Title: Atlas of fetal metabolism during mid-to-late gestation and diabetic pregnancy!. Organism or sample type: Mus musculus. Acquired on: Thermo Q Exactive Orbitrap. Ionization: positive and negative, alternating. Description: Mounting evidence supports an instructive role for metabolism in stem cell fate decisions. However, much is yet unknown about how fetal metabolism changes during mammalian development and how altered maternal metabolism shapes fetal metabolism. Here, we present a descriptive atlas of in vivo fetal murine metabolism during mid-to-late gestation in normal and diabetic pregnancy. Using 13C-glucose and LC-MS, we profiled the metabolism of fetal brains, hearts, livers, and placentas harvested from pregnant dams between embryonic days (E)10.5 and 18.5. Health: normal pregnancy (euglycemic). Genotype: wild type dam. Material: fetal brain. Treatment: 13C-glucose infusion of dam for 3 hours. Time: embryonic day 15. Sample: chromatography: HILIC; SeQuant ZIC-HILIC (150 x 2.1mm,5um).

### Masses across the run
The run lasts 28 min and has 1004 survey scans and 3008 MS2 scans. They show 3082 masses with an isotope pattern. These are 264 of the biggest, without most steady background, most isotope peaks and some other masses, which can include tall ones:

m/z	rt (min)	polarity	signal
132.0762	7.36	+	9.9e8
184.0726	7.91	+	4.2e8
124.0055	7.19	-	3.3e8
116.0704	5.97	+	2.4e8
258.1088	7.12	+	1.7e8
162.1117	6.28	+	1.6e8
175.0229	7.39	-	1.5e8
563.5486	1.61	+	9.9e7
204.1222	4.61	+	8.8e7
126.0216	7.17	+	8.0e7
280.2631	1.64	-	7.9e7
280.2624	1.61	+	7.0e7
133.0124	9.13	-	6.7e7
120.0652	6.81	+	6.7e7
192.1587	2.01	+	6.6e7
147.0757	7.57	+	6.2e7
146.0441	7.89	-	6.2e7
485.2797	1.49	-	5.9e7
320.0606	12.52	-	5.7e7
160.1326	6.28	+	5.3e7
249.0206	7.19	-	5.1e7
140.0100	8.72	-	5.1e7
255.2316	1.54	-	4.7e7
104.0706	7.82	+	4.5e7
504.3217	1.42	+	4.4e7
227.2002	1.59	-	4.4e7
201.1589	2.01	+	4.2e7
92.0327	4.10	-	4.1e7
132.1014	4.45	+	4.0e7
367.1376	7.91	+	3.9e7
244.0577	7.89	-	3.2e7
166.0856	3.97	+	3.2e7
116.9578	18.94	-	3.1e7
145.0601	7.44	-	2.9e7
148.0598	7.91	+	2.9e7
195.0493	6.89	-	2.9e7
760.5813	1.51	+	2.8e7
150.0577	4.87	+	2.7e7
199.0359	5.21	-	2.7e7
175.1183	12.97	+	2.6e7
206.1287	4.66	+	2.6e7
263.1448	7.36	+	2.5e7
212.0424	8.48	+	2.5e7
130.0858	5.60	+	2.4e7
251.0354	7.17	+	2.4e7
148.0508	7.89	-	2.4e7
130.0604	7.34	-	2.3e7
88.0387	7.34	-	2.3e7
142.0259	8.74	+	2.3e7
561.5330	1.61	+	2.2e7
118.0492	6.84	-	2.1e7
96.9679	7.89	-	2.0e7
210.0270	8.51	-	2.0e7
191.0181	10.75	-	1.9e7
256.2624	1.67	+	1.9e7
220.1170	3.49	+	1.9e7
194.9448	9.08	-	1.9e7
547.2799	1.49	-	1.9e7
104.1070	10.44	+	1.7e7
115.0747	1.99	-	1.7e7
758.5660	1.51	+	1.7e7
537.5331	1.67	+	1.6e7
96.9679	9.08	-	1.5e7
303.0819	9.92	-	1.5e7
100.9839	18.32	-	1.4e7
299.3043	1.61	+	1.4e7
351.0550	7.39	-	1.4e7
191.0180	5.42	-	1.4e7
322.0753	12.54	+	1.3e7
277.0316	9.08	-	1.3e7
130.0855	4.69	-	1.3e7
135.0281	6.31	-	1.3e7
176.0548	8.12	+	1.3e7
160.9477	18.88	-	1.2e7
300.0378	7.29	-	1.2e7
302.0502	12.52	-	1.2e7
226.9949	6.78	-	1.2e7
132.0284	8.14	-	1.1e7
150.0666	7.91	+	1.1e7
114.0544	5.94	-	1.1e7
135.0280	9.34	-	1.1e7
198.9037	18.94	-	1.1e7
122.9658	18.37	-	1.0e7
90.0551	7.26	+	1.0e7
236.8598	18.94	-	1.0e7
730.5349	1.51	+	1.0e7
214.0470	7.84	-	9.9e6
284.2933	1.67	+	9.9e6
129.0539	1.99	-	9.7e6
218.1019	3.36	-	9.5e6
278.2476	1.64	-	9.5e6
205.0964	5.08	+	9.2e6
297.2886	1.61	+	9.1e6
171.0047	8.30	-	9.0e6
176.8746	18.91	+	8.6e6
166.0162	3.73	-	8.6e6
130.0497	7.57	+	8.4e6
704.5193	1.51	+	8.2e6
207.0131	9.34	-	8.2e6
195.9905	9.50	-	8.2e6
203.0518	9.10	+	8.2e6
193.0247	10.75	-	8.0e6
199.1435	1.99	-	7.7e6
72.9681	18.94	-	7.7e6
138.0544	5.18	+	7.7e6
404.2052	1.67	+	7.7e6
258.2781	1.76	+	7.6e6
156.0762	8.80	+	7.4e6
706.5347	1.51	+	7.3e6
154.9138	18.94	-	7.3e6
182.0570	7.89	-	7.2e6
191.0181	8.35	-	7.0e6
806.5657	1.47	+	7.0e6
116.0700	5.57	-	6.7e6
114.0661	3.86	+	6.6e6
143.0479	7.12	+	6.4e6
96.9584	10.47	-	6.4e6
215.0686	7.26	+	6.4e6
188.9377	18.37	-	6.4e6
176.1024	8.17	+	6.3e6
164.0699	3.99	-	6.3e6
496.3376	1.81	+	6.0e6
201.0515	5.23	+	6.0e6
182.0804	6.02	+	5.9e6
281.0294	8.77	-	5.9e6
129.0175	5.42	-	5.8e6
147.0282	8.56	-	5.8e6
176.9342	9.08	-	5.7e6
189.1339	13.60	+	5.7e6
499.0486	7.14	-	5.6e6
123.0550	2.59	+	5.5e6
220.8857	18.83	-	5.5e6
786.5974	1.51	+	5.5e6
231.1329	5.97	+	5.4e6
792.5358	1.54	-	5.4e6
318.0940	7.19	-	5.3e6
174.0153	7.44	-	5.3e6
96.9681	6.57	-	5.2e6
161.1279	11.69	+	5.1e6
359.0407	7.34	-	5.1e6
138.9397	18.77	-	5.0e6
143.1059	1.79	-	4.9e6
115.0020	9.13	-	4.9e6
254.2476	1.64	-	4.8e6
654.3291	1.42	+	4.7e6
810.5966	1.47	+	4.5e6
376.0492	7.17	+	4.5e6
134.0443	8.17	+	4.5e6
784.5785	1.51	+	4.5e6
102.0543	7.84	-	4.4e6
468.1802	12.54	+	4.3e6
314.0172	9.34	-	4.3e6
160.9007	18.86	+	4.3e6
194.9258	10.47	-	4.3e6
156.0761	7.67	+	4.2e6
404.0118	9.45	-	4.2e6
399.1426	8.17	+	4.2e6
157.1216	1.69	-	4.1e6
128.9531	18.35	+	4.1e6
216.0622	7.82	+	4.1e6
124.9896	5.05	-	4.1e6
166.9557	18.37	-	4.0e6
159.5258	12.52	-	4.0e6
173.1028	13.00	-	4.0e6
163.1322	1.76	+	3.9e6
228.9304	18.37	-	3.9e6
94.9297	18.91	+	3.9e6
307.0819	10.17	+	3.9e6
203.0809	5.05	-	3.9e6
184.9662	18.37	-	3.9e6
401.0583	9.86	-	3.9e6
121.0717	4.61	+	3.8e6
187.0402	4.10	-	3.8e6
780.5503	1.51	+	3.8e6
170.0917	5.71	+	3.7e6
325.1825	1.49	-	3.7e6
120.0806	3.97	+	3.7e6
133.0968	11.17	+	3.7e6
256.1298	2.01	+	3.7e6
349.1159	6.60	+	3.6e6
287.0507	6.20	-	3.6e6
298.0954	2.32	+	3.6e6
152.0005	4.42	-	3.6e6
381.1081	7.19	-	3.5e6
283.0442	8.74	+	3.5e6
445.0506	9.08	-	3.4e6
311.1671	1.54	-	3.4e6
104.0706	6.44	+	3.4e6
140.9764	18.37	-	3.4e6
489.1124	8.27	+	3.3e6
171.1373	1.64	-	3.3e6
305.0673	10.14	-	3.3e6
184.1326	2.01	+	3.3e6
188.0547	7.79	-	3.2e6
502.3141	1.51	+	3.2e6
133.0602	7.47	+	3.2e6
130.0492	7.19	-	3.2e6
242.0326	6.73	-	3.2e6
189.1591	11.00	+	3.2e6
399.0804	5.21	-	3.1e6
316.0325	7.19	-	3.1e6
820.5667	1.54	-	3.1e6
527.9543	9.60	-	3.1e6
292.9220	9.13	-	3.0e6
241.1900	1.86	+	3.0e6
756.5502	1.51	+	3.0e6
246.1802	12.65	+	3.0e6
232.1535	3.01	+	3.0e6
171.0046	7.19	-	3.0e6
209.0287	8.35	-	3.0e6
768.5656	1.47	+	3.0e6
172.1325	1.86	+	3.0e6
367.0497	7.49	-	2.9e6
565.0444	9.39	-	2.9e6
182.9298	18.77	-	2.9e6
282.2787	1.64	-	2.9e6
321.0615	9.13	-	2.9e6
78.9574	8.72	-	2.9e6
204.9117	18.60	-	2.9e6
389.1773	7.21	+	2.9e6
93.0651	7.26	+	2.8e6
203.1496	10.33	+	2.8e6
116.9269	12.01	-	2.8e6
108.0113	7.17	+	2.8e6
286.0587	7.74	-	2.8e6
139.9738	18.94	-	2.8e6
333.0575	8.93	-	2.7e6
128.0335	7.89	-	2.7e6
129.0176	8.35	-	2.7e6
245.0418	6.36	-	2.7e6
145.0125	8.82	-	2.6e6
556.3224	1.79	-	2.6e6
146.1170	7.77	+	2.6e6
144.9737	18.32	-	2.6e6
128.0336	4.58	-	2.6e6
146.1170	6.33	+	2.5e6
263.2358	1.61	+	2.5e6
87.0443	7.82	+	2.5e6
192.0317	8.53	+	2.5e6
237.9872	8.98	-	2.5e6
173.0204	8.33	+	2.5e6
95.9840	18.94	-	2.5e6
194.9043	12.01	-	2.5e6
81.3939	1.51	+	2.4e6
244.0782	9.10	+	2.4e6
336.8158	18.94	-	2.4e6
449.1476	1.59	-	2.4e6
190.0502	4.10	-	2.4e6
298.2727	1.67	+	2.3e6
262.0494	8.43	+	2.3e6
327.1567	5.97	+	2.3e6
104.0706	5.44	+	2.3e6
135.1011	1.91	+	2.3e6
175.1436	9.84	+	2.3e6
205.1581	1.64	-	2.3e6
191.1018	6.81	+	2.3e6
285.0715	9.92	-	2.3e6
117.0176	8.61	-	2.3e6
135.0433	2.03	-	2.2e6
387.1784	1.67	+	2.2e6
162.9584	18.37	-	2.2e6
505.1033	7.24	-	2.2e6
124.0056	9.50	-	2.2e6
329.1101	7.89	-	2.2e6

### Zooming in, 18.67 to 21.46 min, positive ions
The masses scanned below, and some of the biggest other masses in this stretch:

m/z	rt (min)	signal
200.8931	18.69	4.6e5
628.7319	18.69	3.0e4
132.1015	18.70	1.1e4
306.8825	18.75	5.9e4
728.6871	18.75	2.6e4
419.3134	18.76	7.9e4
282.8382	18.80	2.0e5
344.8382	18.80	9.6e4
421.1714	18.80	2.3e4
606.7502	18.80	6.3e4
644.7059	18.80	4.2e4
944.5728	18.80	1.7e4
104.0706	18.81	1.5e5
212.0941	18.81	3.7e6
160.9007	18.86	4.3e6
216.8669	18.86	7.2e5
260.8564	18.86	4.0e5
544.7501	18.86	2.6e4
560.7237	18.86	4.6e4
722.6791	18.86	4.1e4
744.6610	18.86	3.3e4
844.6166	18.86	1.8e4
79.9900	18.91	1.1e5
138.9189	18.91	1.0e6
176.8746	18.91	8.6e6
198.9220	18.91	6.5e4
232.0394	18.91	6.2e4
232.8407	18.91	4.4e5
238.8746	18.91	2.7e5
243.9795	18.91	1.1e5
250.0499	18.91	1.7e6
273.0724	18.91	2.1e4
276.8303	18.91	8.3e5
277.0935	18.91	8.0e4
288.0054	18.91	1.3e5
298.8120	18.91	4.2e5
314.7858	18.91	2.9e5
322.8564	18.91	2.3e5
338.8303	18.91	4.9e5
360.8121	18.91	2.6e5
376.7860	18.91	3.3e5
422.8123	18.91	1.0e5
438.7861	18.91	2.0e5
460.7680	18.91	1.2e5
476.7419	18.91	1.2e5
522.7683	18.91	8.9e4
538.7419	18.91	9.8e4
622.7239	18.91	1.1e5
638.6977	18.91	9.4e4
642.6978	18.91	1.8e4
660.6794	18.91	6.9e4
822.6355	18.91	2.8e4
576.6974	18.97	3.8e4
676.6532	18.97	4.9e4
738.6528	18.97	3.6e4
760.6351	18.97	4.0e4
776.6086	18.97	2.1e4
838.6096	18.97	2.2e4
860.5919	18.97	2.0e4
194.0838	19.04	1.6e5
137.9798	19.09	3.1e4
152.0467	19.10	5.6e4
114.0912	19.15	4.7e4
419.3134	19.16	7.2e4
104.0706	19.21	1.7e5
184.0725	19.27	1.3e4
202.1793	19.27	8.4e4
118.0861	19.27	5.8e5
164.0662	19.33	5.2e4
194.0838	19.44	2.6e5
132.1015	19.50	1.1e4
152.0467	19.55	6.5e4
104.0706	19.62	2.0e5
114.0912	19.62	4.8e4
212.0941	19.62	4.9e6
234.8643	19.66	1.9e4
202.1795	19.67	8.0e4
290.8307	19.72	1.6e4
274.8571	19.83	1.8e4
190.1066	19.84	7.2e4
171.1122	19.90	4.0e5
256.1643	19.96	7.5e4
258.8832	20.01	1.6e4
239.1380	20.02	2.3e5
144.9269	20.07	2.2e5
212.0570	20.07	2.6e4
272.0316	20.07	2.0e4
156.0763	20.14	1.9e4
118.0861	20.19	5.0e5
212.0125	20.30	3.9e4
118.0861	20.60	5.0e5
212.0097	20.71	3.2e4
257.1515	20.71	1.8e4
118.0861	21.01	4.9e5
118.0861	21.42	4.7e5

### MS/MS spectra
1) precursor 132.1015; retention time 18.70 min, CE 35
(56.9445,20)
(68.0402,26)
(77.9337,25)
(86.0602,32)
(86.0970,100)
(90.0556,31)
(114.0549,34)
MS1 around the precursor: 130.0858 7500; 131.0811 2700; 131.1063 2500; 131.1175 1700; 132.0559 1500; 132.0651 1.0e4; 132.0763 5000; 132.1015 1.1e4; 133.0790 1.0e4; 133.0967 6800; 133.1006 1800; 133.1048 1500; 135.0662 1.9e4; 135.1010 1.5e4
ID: Likely formula C6H13NO2 ([M+H]+, ion C6H14NO2+). The spectrum may be mixed.
Possible structures for C6H13NO2 [M+H]+ (probability): 2-(propylamino)propanoic acid, CCCNC(C)C(=O)O (0.15); Leucine, CC(C)CC(N)C(=O)O (0.07); Isoleucine, CCC(C)C(N)C(=O)O (0.04); not listed (0.74)
Assigned peaks: 90.0556 C3H8NO2+ (C3H6 lost); 86.0970 C5H12N+ (CH2O2 lost); 86.0602 C4H8NO+ (C2H6O lost)

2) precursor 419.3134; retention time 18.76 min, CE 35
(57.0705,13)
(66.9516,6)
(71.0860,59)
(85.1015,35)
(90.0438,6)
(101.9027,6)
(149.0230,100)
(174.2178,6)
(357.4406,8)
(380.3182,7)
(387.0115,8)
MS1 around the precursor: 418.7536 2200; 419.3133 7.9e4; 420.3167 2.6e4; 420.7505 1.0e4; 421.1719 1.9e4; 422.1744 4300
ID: Likely formula C26H42O4 ([M+H]+, ion C26H43O4+). Likely class: Benzene and substituted derivatives.
Assigned peaks: 149.0230 C8H5O3+; 85.1015 C6H13+; 71.0860 C5H11+; 57.0705 C4H9+

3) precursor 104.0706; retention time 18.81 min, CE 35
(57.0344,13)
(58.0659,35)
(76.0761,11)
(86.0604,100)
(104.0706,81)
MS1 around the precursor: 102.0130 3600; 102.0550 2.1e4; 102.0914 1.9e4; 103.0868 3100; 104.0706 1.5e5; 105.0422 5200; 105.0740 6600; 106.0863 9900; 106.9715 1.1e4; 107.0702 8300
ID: Tentatively 3-aminoisobutanoic acid, CC(CN)C(=O)O (C4H9NO2, [M+H]+).
Possible structures for C4H9NO2 [M+H]+ (probability): 3-aminoisobutanoic acid, CC(CN)C(=O)O (0.62); not listed (0.38)
Assigned peaks: 104.0706 C4H10NO2+ precursor; 86.0604 C4H8NO+ (H2O lost); 76.0761 C3H10NO+ (CO lost); 58.0659 C3H8N+ (CH2O2 lost); 57.0344 C3H5O+ (CH5NO lost)

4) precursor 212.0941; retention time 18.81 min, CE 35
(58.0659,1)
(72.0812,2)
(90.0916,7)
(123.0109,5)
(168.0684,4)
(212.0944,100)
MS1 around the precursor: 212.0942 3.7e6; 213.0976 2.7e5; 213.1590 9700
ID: Composition C7H18NO4S+; not identified further. Likely class: Organic sulfonic acids and derivatives.
Assigned peaks: 212.0944 C7H18NO4S+ precursor; 168.0684 C5H14NO3S+ (C2H4O lost); 123.0109 C3H7O3S+ (C4H11NO lost); 90.0916 C4H12NO+; 72.0812 C4H10N+; 58.0659 C3H8N+

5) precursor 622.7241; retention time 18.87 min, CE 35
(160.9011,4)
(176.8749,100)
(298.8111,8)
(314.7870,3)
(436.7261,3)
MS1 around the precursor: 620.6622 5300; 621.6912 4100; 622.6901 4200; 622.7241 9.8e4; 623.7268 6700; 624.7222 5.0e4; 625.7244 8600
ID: Reads as inorganic or metal-containing ion.

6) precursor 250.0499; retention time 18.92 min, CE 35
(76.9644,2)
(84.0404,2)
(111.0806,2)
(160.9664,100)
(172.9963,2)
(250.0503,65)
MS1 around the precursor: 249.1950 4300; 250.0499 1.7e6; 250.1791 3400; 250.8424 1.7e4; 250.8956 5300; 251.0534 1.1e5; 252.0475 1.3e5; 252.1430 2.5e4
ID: Reads as inorganic or metal-containing ion.

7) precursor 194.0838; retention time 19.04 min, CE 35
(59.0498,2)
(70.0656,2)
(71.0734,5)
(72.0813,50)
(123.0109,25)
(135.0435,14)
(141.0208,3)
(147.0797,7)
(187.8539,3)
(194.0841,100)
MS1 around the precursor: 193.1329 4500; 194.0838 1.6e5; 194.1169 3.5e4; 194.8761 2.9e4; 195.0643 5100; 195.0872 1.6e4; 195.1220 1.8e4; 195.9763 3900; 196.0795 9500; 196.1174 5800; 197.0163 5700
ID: Ion formula probably C7H16NO3S+.
Assigned peaks: 194.0841 C7H16NO3S+ precursor; 123.0109 C3H7O3S+ (C4H9N lost); 72.0813 C4H10N+; 70.0656 C4H8N+

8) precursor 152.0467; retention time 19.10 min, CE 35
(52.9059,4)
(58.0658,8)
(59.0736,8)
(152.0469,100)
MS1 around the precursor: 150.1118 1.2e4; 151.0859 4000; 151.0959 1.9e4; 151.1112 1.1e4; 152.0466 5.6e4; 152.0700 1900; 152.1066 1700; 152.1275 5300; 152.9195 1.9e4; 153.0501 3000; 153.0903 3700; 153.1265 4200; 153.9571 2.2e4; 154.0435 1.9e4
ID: Likely formula C6H11NO ([M+K]+, ion C6H11KNO+). This ion alone may not settle the call.
Assigned peaks: 152.0469 C6H11KNO+ precursor; 58.0658 C3H8N+ (C3H3KO lost)

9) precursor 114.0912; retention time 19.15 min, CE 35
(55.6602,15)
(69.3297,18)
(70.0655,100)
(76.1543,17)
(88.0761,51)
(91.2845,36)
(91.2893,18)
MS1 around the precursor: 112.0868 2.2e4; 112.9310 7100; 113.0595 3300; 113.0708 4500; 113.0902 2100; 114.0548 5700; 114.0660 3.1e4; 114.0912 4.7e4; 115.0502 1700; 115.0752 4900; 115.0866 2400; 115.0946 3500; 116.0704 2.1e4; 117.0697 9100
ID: Likely formula C6H11NO ([M+H]+, ion C6H12NO+).
Possible structures for C6H13NO2 [M+H-H2O]+ (probability): 4-(2-Hydroxyethyl)morpholine, OCCN1CCOCC1 (0.16); not listed (0.84)
Assigned peaks: 88.0761 C4H10NO+ (C2H2 lost); 70.0655 C4H8N+ (C2H4O lost)

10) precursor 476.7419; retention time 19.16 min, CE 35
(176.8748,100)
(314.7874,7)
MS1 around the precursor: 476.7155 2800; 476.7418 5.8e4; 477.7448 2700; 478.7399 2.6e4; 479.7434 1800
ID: Reads as inorganic or metal-containing ion.

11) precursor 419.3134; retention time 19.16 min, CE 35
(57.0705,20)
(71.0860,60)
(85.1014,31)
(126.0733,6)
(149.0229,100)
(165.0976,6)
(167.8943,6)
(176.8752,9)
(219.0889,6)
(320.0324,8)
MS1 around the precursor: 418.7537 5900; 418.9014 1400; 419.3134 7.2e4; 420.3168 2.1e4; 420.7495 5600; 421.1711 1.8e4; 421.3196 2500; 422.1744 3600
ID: Likely formula C26H42O4 ([M+H]+, ion C26H43O4+). Likely class: Benzene and substituted derivatives.
Assigned peaks: 149.0229 C8H5O3+; 85.1014 C6H13+; 71.0860 C5H11+; 57.0705 C4H9+

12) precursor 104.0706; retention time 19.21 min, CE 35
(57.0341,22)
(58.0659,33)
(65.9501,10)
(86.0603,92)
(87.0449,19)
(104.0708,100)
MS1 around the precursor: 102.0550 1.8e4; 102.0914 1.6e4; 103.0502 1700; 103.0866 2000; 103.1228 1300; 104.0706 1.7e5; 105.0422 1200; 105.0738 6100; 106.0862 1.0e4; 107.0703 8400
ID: Tentatively 3-aminoisobutanoic acid, CC(CN)C(=O)O or a related isomer (C4H9NO2, [M+H]+).
Possible structures for C4H9NO2 [M+H]+ (probability): 3-aminoisobutanoic acid, CC(CN)C(=O)O (0.28); not listed (0.72)
Assigned peaks: 104.0708 C4H10NO2+ precursor; 87.0449 C4H7O2+ (NH3 lost); 86.0603 C4H8NO+ (H2O lost); 58.0659 C3H8N+ (CH2O2 lost); 57.0341 C3H5O+ (CH5NO lost)

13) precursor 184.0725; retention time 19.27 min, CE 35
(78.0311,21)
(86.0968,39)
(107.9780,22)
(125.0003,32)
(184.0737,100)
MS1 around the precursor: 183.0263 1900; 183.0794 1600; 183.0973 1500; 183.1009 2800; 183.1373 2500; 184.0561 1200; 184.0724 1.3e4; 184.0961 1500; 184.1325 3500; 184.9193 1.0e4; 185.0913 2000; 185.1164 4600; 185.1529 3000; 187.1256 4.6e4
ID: Ion formula probably C5H15NO4P+. Likely class: Organic phosphoric acids and derivatives.
Assigned peaks: 184.0737 C5H15NO4P+ precursor; 125.0003 C2H6O4P+ (C3H9N lost); 86.0968 C5H12N+ (H3PO4 lost)

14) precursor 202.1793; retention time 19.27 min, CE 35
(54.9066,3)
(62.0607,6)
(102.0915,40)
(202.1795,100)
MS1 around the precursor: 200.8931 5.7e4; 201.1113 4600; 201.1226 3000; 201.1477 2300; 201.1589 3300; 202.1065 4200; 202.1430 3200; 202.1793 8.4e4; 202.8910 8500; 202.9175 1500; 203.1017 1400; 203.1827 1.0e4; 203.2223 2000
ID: Composition C11H24NO2+; not identified further.
Possible structures for C11H23NO2 [M+H]+ (probability): 4-Hydroxy-1-(2-hydroxyethyl)-2,2,6,6-tetramethylpiperidine, CC1(C)CC(O)CC(C)(C)N1CCO (0.23); not listed (0.77)
Assigned peaks: 202.1795 C11H24NO2+ precursor; 102.0915 C5H12NO+; 62.0607 C2H8NO+

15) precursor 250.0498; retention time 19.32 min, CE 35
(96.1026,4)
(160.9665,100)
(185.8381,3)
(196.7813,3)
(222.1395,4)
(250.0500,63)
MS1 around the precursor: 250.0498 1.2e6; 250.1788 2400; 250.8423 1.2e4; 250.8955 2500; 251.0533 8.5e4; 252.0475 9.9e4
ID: Composition C7H17KNO4S+; not identified further. This ion alone may not settle the call.
Assigned peaks: 250.0500 C7H17KNO4S+ precursor; 160.9665 C3H6KO3S+ (C4H11NO lost)

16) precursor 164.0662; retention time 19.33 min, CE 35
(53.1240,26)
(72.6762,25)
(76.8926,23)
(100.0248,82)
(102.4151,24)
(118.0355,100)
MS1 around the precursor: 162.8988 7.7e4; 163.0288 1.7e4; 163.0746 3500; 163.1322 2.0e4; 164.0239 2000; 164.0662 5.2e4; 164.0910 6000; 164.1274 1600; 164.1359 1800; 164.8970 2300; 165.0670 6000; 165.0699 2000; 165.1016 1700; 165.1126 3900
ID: Probably not a sample metabolite as such: magnesium adduct ion, MgC6H10N3O+. A better scan would help confirm this.

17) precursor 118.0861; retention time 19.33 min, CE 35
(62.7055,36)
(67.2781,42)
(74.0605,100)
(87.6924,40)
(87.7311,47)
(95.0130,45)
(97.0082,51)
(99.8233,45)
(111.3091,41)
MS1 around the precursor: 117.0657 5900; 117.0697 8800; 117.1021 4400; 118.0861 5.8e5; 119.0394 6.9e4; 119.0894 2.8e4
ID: Composition C5H12NO2+; not identified further. A better scan would help confirm this. Some main peaks are unassigned, so the spectrum may be mixed.

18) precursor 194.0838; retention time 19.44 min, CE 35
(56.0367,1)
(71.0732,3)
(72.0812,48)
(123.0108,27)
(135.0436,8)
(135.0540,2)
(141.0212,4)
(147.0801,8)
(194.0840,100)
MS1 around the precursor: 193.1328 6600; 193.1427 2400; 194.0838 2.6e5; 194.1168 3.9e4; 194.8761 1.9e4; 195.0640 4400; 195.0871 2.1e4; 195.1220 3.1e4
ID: Ion formula probably C7H16NO3S+.
Assigned peaks: 194.0840 C7H16NO3S+ precursor; 123.0108 C3H7O3S+ (C4H9N lost); 72.0812 C4H10N+

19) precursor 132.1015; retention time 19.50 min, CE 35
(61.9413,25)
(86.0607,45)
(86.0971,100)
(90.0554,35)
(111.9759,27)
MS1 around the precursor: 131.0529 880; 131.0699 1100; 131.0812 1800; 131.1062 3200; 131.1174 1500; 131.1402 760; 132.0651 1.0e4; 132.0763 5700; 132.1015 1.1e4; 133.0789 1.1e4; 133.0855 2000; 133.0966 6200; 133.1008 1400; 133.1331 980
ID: Likely formula C6H13NO2 ([M+H]+, ion C6H14NO2+). Likely class: Carboxylic acids and derivatives. The spectrum may be mixed.
Possible structures for C6H13NO2 [M+H]+ (probability): 2-(propylamino)propanoic acid, CCCNC(C)C(=O)O (0.19); Isoleucine, CCC(C)C(N)C(=O)O (0.04); not listed (0.77)
Assigned peaks: 90.0554 C3H8NO2+ (C3H6 lost); 86.0971 C5H12N+ (CH2O2 lost); 86.0607 C4H8NO+ (C2H6O lost)

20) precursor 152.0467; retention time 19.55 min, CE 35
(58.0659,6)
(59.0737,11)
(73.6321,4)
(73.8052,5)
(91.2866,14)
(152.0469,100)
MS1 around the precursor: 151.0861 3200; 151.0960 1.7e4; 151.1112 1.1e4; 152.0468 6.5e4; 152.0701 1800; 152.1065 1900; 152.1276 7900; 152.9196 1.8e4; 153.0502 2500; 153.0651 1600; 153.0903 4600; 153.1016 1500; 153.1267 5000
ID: Ion formula probably C6H11KNO+. This ion alone may not settle the call.

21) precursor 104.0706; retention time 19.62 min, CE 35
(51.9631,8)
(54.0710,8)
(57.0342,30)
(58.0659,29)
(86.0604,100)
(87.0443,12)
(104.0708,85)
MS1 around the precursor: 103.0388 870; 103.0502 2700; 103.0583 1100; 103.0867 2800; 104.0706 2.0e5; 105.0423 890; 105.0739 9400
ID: Tentatively 3-aminoisobutanoic acid, CC(CN)C(=O)O (C4H9NO2, [M+H]+).
Possible structures for C4H9NO2 [M+H]+ (probability): 3-aminoisobutanoic acid, CC(CN)C(=O)O (0.62); not listed (0.38)
Assigned peaks: 104.0708 C4H10NO2+ precursor; 87.0443 C4H7O2+ (NH3 lost); 86.0604 C4H8NO+ (H2O lost); 58.0659 C3H8N+ (CH2O2 lost); 57.0342 C3H5O+ (CH5NO lost)

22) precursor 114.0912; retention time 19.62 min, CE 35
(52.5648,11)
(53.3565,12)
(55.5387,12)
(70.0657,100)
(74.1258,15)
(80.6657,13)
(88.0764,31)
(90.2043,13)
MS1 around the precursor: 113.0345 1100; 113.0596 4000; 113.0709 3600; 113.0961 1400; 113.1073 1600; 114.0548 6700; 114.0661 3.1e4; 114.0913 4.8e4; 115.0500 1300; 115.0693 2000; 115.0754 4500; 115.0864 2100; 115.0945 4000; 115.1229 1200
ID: Likely formula C6H11NO ([M+H]+, ion C6H12NO+).
Possible structures for C6H13NO2 [M+H-H2O]+ (probability): 4-(2-Hydroxyethyl)morpholine, OCCN1CCOCC1 (0.16); not listed (0.84)
Assigned peaks: 88.0764 C4H10NO+ (C2H2 lost); 70.0657 C4H8N+ (C2H4O lost)

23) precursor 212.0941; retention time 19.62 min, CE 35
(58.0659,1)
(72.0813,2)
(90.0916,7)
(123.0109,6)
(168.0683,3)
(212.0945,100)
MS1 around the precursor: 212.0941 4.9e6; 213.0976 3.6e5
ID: Composition C7H18NO4S+; not identified further. Likely class: Organic sulfonic acids and derivatives.
Assigned peaks: 212.0945 C7H18NO4S+ precursor; 168.0683 C5H14NO3S+ (C2H4O lost); 123.0109 C3H7O3S+ (C4H11NO lost); 90.0916 C4H12NO+; 72.0813 C4H10N+; 58.0659 C3H8N+

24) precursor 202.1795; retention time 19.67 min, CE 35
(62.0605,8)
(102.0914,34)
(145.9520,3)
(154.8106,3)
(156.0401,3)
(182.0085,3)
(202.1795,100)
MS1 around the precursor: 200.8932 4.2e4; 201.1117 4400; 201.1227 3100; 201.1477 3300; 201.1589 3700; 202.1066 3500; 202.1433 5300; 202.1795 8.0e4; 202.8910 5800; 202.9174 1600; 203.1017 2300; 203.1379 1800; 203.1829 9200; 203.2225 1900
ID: Likely 4-Hydroxy-1-(2-hydroxyethyl)-2,2,6,6-tetramethylpiperidine, CC1(C)CC(O)CC(C)(C)N1CCO (C11H23NO2, [M+H]+). Likely class: Piperidines.
Possible structures for C11H23NO2 [M+H]+ (probability): 4-Hydroxy-1-(2-hydroxyethyl)-2,2,6,6-tetramethylpiperidine, CC1(C)CC(O)CC(C)(C)N1CCO (0.76); 1-(2-hydroxyethyl)-2,2,5,6-tetramethylpiperidin-4-ol, CC1C(O)CC(C)(C)N(CCO)C1C (0.04); 1-(2-hydroxyethyl)-2,2,5,5-tetramethylpiperidin-4-ol, CC1(C)CN(CCO)C(C)(C)CC1O (0.04); not listed (0.16)
Assigned peaks: 202.1795 C11H24NO2+ precursor; 102.0914 C5H12NO+; 62.0605 C2H8NO+

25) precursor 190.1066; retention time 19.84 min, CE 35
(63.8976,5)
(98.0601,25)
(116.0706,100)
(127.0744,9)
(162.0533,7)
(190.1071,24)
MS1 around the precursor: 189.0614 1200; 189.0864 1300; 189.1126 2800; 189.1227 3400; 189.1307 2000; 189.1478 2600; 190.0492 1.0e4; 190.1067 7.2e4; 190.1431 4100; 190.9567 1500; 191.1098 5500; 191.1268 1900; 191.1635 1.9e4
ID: Composition C8H16NO4+; not identified further. Likely class: Carboxylic acids and derivatives.
Assigned peaks: 190.1071 C8H16NO4+ precursor; 127.0744 C7H11O2+ (CH5NO2 lost); 116.0706 C5H10NO2+ (C3H6O2 lost); 98.0601 C5H8NO+ (C3H8O3 lost)

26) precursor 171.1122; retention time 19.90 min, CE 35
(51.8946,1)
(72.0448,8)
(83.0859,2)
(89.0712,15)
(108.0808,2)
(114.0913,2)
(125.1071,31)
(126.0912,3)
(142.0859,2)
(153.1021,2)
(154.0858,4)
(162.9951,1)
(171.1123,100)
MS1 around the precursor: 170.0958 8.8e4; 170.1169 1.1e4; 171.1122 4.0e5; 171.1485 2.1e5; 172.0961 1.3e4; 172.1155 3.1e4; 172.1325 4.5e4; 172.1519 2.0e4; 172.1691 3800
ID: Composition C8H15N2O2+; not identified further.
Possible structures for C8H14N2O2 [M+H]+ (probability): 1,5-diazecane-2,6-dione, O=C1CCCCNC(=O)CCN1 (0.10); not listed (0.90)
Assigned peaks: 171.1123 C8H15N2O2+ precursor; 154.0858 C8H12NO2+ (NH3 lost); 153.1021 C8H13N2O+ (H2O lost); 142.0859 C7H12NO2+ (CH3N lost); 126.0912 C7H12NO+ (CH3NO lost); 125.1071 C7H13N2+ (CH2O2 lost); 114.0913 C6H12NO+ (C2H3NO lost); 108.0808 C7H10N+ (CH5NO2 lost); 89.0712 C3H9N2O+ (C5H6O lost); 83.0859 C6H11+ (C2H4N2O2 lost); 72.0448 C3H6NO+ (C5H9NO lost)

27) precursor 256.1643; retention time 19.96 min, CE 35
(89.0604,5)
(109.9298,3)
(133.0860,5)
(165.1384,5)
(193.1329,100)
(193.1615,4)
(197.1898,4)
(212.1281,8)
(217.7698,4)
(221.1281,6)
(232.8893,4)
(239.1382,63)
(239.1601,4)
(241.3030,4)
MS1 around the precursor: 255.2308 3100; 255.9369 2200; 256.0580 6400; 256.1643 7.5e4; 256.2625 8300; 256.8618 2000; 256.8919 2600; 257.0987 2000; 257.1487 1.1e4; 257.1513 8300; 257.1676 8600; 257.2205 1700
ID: Likely formula C12H18N2O3 ([M+NH4]+, ion C12H22N3O3+).
Assigned peaks: 239.1382 C12H19N2O3+ (NH3 lost); 221.1281 C12H17N2O2+ (H2O + NH3 lost); 212.1281 C11H18NO3+ (CH4N2 lost); 193.1329 C11H17N2O+ (CH5NO2 lost); 165.1384 C10H17N2+ (C2H5NO3 lost)

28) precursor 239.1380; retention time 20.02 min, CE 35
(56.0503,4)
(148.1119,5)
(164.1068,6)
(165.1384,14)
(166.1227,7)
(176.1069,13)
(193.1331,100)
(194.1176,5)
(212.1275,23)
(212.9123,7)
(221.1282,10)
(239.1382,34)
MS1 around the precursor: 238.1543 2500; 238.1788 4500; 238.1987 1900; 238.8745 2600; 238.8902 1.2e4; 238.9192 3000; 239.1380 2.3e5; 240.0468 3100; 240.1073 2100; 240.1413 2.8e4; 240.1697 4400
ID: Composition C12H19N2O3+; not identified further. Likely class: Carboxylic acids and derivatives.
Assigned peaks: 239.1382 C12H19N2O3+ precursor; 221.1282 C12H17N2O2+ (H2O lost); 212.1275 C11H18NO3+ (HCN lost); 194.1176 C11H16NO2+ (CH3NO lost); 193.1331 C11H17N2O+ (CH2O2 lost); 176.1069 C11H14NO+ (CH5NO2 lost); 166.1227 C10H16NO+ (C2H3NO2 lost); 165.1384 C10H17N2+ (C2H2O3 lost); 164.1068 C10H14NO+ (C2H5NO2 lost); 148.1119 C10H14N+ (C2H5NO3 lost); 56.0503 C3H6N+

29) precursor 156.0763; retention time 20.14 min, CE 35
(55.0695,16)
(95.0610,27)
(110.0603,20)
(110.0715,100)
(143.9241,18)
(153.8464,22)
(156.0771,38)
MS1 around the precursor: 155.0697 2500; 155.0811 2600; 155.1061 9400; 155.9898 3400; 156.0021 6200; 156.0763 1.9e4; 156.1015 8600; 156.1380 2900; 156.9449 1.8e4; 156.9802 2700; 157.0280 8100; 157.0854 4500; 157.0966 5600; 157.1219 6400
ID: Likely formula C6H9N3O2 ([M+H]+, ion C6H10N3O2+).
Possible structures for C6H9N3O2 [M+H]+ (probability): histidine, NC(Cc1c[nH]cn1)C(=O)O (0.48); Cc1ncc(N)n1CC(=O)O (in silico) (0.05); 3-Imidazolyl-alanine, NC(Cc1ncc[nH]1)C(=O)O (0.04); not listed (0.43)
Assigned peaks: 156.0771 C6H10N3O2+ precursor; 110.0715 C5H8N3+ (CH2O2 lost); 95.0610 C5H7N2+ (CH3NO2 lost)

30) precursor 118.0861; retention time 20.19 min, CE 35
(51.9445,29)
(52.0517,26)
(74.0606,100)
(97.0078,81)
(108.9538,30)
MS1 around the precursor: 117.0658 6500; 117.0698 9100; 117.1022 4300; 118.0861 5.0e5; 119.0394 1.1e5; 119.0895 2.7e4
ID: Composition C5H12NO2+; not identified further. Some main peaks are unassigned, so the spectrum may be mixed.

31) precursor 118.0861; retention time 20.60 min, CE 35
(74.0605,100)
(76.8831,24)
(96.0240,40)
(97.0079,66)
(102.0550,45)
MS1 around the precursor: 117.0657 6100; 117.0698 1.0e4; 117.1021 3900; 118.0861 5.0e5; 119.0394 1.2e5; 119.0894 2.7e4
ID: Ion formula probably C5H12NO2+.
Assigned peaks: 102.0550 C4H8NO2+ (CH4 lost); 74.0605 C3H8NO+ (C2H4O lost)

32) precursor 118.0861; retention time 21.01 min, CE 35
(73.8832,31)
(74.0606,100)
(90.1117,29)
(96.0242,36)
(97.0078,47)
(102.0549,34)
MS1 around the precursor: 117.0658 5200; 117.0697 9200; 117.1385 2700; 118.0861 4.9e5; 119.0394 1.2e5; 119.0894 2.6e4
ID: Ion formula probably C5H12NO2+.

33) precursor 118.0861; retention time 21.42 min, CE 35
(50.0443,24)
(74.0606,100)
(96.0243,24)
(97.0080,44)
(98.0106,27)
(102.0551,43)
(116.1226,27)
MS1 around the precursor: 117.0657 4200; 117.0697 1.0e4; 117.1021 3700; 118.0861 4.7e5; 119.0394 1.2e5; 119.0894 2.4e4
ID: Ion formula probably C5H12NO2+. Some main peaks are unassigned, so the spectrum may be mixed.

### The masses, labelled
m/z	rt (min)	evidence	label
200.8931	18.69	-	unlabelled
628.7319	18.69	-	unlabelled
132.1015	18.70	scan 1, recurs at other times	probably C6H13NO2 [M+H]+ (the spectrum may be mixed) (perhaps background, or a peak's tail)
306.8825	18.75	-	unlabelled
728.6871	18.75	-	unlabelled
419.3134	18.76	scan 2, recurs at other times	probably C26H42O4 [M+H]+ (perhaps background, or a peak's tail)
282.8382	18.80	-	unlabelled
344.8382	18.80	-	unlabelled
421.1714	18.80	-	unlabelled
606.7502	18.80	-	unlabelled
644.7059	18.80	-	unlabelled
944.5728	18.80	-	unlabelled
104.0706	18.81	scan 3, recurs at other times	tentatively 3-aminoisobutanoic acid, C4H9NO2 [M+H]+ (perhaps background, or a peak's tail)
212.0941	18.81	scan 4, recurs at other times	C7H18NO4S+ (perhaps background, or a peak's tail)
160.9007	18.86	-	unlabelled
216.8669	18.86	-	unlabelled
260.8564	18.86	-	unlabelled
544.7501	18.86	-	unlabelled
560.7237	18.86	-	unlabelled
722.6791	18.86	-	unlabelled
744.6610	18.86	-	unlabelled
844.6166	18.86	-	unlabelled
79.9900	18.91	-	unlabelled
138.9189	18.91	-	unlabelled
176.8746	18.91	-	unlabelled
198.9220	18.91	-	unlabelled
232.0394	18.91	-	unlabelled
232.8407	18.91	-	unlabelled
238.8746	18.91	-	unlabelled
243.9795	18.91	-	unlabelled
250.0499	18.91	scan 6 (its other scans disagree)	probably an inorganic or metal-containing ion
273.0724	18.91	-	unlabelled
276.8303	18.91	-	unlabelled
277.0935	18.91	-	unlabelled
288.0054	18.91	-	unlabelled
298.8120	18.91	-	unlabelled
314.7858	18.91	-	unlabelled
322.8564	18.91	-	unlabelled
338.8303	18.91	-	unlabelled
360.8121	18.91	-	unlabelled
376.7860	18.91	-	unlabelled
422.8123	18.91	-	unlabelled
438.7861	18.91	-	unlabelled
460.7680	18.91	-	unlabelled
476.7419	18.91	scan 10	probably an inorganic or metal-containing ion
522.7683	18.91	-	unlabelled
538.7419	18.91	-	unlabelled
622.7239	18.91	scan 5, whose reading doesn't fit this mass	unlabelled
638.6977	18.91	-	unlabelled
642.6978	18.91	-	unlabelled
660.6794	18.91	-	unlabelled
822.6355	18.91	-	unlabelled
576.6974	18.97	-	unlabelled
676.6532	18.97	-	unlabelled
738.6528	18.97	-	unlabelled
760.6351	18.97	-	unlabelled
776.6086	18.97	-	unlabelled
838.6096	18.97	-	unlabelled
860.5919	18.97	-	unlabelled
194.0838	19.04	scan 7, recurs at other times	tentatively C7H16NO3S+ (perhaps background, or a peak's tail)
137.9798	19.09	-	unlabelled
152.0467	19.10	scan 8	probably C6H11NO [M+K]+
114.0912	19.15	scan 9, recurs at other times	probably C6H11NO [M+H]+ (perhaps background, or a peak's tail)
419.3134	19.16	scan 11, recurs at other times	probably C26H42O4 [M+H]+ (perhaps background, or a peak's tail)
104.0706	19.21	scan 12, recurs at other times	tentatively 3-aminoisobutanoic acid or an isomer, C4H9NO2 [M+H]+ (perhaps background, or a peak's tail)
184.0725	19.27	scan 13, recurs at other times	tentatively C5H15NO4P+ (perhaps background, or a peak's tail)
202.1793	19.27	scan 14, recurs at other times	C11H24NO2+ (perhaps background, or a peak's tail)
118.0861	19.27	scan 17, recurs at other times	probably C5H12NO2+ (the spectrum may be mixed) (perhaps background, or a peak's tail)
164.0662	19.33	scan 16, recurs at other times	probably a magnesium adduct ion (perhaps background, or a peak's tail)
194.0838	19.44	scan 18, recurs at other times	tentatively C7H16NO3S+ (perhaps background, or a peak's tail)
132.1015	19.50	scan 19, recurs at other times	probably C6H13NO2 [M+H]+ (the spectrum may be mixed) (perhaps background, or a peak's tail)
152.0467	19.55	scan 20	tentatively C6H11KNO+
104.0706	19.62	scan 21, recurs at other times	tentatively 3-aminoisobutanoic acid, C4H9NO2 [M+H]+ (perhaps background, or a peak's tail)
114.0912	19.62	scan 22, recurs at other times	probably C6H11NO [M+H]+ (perhaps background, or a peak's tail)
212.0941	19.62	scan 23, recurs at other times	C7H18NO4S+ (perhaps background, or a peak's tail)
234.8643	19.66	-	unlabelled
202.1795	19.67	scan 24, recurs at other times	likely 4-Hydroxy-1-(2-hydroxyethyl)-2,2,6,6-tetramethylpiperidine, C11H23NO2 [M+H]+, usually a lab contaminant (perhaps background, or a peak's tail)
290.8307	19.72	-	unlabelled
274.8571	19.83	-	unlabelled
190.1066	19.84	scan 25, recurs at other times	C8H16NO4+ (perhaps background, or a peak's tail)
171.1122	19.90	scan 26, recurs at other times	C8H15N2O2+ (perhaps background, or a peak's tail)
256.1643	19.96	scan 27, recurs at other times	probably C12H18N2O3 [M+NH4]+ (perhaps background, or a peak's tail)
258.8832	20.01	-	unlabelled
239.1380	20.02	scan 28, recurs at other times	C12H19N2O3+ (perhaps background, or a peak's tail)
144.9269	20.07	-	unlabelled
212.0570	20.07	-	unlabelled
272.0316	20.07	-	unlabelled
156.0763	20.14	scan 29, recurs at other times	probably C6H9N3O2 [M+H]+ (perhaps background, or a peak's tail)
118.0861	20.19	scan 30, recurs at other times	probably C5H12NO2+ (the spectrum may be mixed) (perhaps background, or a peak's tail)
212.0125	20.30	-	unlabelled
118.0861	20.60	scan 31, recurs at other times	tentatively C5H12NO2+ (perhaps background, or a peak's tail)
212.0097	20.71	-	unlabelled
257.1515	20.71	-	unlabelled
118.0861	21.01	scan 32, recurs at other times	tentatively C5H12NO2+ (perhaps background, or a peak's tail)
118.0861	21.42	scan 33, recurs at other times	tentatively C5H12NO2+ (the spectrum may be mixed) (perhaps background, or a peak's tail)